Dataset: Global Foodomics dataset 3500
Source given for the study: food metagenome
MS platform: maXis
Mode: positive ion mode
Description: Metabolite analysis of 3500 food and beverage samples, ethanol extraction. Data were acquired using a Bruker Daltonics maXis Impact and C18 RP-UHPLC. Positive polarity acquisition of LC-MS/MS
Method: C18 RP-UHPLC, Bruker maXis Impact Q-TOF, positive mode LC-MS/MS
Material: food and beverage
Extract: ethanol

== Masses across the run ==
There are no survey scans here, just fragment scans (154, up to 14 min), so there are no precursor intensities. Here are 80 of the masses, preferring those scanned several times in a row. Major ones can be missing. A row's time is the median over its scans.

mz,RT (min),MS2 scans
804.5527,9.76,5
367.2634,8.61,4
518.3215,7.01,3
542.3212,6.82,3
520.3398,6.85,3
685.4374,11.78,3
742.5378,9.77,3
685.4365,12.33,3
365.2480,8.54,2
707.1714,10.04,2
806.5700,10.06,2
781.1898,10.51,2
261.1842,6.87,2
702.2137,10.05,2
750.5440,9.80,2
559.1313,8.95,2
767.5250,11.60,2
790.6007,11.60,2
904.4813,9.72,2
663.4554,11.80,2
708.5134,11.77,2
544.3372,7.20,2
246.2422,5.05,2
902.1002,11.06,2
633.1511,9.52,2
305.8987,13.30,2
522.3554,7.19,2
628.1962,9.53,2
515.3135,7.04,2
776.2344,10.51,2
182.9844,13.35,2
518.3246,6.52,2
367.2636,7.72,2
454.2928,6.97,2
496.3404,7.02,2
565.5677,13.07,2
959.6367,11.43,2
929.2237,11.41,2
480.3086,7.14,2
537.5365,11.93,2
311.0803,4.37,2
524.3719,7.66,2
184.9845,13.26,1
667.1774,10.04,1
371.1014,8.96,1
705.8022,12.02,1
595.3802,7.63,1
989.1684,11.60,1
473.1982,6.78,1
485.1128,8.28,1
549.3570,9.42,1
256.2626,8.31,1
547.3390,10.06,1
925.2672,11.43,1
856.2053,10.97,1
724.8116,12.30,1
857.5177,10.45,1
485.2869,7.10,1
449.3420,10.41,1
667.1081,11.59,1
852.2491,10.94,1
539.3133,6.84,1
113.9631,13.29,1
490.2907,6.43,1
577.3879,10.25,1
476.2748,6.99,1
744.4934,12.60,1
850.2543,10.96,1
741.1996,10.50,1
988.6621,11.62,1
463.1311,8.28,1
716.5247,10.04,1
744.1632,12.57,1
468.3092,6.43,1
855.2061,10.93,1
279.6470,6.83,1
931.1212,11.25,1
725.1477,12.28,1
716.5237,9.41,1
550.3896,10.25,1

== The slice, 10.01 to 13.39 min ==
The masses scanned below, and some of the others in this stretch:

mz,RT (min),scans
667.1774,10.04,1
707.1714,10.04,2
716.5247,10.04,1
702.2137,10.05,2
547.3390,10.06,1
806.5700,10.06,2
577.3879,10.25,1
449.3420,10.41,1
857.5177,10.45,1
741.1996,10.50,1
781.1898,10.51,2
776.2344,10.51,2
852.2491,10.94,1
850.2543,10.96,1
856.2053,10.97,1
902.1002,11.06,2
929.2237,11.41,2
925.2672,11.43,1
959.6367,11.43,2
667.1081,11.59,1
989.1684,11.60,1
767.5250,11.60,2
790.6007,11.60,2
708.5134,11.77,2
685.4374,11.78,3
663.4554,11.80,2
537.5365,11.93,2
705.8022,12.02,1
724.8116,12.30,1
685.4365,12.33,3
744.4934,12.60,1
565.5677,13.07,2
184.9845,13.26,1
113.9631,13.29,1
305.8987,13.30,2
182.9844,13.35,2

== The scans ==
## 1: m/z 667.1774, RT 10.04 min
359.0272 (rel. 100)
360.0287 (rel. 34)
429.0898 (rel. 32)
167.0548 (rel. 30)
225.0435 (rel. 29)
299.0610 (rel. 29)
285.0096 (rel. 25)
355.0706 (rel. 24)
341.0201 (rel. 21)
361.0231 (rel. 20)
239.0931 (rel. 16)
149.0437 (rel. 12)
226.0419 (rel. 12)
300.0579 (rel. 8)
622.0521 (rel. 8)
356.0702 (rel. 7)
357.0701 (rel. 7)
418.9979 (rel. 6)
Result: Likely siloxane background ion.

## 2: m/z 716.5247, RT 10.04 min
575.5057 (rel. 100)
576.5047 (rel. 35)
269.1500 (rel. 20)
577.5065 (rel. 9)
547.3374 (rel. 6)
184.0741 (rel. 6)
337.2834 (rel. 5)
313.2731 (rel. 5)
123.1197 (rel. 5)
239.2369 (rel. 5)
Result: The ion is C39H75NO8P+.

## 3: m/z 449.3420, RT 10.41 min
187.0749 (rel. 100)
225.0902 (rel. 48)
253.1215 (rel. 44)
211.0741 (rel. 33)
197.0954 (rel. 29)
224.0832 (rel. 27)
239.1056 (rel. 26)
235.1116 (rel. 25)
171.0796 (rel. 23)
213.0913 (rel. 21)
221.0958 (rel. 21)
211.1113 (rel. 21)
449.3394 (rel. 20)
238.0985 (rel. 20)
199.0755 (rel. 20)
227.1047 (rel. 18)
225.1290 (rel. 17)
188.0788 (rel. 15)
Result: Best ion formula, uncertain: C31H45O2+.
Peaks:
- 449.3394 C31H45O2+ precursor
- 253.1215 C17H17O2+
- 239.1056 C16H15O2+
- 238.0985 C16H14O2+•
- 235.1116 C17H15O+
- 225.0902 C15H13O2+
- 224.0832 C15H12O2+•
- 221.0958 C16H13O+
- 213.0913 C14H13O2+
- 211.1113 C15H15O+
- 211.0741 C14H11O2+
- 199.0755 C13H11O2+
- 197.0954 C14H13O+
- 187.0749 C12H11O2+
- 171.0796 C12H11O+

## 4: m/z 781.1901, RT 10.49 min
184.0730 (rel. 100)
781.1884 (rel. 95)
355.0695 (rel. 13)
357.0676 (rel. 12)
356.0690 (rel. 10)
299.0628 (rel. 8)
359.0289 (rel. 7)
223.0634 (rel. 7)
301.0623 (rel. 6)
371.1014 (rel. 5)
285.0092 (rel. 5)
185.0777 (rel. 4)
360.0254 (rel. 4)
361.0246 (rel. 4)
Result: Likely siloxane background ion. This scan alone may not settle the call.

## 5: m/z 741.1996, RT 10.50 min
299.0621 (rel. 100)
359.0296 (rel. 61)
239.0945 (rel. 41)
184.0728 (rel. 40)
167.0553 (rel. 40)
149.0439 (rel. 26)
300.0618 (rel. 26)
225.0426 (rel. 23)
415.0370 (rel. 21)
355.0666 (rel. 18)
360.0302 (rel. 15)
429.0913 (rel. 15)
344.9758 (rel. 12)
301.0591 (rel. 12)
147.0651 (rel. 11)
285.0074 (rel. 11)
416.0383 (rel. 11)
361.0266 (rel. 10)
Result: Likely siloxane background ion.

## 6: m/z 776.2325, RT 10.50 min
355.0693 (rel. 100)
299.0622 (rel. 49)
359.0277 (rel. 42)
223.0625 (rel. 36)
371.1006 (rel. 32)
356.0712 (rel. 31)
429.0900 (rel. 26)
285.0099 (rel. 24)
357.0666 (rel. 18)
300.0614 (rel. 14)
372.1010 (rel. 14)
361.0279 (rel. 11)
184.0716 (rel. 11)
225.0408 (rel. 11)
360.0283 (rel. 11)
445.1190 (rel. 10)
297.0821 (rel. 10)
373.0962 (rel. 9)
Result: Likely siloxane background ion.

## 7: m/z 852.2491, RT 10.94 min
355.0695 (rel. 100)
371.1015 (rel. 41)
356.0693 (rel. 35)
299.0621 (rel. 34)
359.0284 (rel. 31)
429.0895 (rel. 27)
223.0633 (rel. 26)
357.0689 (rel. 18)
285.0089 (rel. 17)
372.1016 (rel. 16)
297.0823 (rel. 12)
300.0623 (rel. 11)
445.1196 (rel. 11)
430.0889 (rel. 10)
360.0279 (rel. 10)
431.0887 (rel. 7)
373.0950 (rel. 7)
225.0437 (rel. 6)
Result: Likely siloxane background ion.

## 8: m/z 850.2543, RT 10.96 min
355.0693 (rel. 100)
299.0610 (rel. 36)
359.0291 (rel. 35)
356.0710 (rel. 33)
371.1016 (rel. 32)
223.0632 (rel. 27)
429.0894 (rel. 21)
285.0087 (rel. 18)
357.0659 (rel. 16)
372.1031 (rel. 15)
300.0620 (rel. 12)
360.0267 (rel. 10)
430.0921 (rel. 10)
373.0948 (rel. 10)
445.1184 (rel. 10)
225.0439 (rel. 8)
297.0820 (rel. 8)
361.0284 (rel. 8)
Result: Likely siloxane background ion.

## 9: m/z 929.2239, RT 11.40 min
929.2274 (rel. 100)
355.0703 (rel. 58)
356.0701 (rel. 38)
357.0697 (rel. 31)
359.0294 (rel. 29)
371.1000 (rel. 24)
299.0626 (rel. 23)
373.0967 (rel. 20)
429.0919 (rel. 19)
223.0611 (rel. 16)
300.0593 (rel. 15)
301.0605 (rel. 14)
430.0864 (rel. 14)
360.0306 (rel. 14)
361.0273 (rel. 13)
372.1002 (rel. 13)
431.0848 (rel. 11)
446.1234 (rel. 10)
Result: Likely siloxane background ion.

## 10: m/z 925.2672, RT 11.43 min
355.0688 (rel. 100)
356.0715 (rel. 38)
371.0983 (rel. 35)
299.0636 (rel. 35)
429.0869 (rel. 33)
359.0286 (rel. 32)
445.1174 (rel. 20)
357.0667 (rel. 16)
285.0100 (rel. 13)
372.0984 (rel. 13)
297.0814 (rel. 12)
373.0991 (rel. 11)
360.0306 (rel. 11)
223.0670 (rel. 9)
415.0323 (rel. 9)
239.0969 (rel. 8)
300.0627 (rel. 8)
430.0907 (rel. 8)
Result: Likely siloxane background ion.

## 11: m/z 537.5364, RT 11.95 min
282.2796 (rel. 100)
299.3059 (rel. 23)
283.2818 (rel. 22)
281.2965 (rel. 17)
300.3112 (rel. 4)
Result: [M+H]+ of C34H68N2O2; a weak lead is N-[2-(hexadecanoylamino)ethyl]hexadecanamide, CCCCCCCCCCCCCCCC(=O)NCCNC(=O)CCCCCCCCCCCCCCC or something close to it.
Peaks:
- 299.3059 C18H39N2O+
- 282.2796 C18H36NO+

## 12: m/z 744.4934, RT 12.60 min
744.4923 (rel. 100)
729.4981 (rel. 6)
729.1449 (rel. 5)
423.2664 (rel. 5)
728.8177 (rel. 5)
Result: Best ion formula, uncertain: C45H66N3O6+.

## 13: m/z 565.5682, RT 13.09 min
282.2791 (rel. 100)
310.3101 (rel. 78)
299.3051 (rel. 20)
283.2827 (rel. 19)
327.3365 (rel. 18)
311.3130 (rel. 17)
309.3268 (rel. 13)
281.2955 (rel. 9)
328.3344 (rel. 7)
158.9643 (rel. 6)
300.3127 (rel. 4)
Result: [M+H]+ of C36H72N2O2; a weak lead is N-[2-(hexadecanoylamino)ethyl]octadecanamide, CCCCCCCCCCCCCCCCCC(=O)NCCNC(=O)CCCCCCCCCCCCCCC or something close to it. Class: Fatty Acyls.
Peaks:
- 327.3365 C20H43N2O+
- 310.3101 C20H40NO+
- 309.3268 C20H41N2+
- 299.3051 C18H39N2O+
- 282.2791 C18H36NO+
- 281.2955 C18H37N2+

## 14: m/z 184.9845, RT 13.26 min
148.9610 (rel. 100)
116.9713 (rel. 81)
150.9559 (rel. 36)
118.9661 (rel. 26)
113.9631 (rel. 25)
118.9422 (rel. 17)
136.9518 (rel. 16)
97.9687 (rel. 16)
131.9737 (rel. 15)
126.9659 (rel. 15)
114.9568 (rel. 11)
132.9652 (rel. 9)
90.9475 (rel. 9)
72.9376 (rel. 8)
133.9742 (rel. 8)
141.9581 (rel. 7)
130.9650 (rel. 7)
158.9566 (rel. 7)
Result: Likely inorganic or metal-containing ion.

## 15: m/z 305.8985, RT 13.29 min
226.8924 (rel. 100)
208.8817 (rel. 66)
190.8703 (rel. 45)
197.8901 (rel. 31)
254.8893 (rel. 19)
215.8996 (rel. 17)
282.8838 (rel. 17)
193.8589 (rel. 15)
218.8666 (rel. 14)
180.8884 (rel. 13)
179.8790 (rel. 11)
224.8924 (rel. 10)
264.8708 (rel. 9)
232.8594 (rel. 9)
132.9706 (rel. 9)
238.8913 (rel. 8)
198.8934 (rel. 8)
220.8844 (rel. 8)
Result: Likely inorganic or metal-containing ion.

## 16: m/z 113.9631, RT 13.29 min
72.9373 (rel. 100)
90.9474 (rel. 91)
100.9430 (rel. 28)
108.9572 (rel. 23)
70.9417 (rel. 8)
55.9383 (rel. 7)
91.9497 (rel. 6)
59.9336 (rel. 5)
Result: Likely inorganic or metal-containing ion.

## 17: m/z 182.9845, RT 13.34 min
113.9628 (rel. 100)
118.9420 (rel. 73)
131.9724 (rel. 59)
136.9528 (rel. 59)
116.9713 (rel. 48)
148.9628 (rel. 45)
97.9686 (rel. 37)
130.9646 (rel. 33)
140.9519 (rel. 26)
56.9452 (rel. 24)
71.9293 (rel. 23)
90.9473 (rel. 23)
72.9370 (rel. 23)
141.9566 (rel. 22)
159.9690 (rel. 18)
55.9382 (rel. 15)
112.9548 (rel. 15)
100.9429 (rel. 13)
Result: Likely inorganic or metal-containing ion.

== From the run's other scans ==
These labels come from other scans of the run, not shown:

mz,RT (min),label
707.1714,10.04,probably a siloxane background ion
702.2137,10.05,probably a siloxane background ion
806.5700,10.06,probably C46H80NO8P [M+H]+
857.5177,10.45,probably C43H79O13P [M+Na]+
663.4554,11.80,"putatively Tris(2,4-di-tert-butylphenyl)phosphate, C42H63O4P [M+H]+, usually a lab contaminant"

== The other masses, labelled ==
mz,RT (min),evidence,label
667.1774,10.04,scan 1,probably a siloxane background ion
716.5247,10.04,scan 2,probably C39H75NO8P+
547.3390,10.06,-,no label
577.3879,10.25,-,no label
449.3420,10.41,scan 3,tentatively C31H45O2+
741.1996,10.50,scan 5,probably a siloxane background ion
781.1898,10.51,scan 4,probably a siloxane background ion
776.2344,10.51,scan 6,probably a siloxane background ion
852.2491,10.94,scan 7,probably a siloxane background ion
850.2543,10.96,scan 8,probably a siloxane background ion
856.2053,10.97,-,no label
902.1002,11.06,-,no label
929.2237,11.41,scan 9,probably a siloxane background ion
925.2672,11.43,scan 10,probably a siloxane background ion
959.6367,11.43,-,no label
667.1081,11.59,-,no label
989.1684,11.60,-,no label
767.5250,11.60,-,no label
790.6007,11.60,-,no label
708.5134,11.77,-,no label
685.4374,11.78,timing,"probably [M+Na]+ of the molecule that gives 663.4554 (putatively Tris(2,4-di-tert-butylphenyl)phosphate), usually a lab contaminant"
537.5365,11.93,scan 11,"tentatively N-[2-(hexadecanoylamino)ethyl]hexadecanamide or an isomer, C34H68N2O2 [M+H]+, usually a lab contaminant"
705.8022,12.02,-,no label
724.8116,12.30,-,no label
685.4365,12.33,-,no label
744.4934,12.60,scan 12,tentatively C45H66N3O6+
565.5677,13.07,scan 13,"tentatively N-[2-(hexadecanoylamino)ethyl]octadecanamide or an isomer, C36H72N2O2 [M+H]+, usually a lab contaminant"
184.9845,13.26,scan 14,probably an inorganic or metal-containing ion
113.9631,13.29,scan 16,probably an inorganic or metal-containing ion
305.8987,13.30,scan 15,probably an inorganic or metal-containing ion
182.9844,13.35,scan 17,probably an inorganic or metal-containing ion

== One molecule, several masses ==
- At 11.80 min, 2 masses probably come from one molecule, putatively Tris(2,4-di-tert-butylphenyl)phosphate (C42H63O4P), usually a lab contaminant: 663.4554 [M+H]+ and 685.4374 [M+Na]+.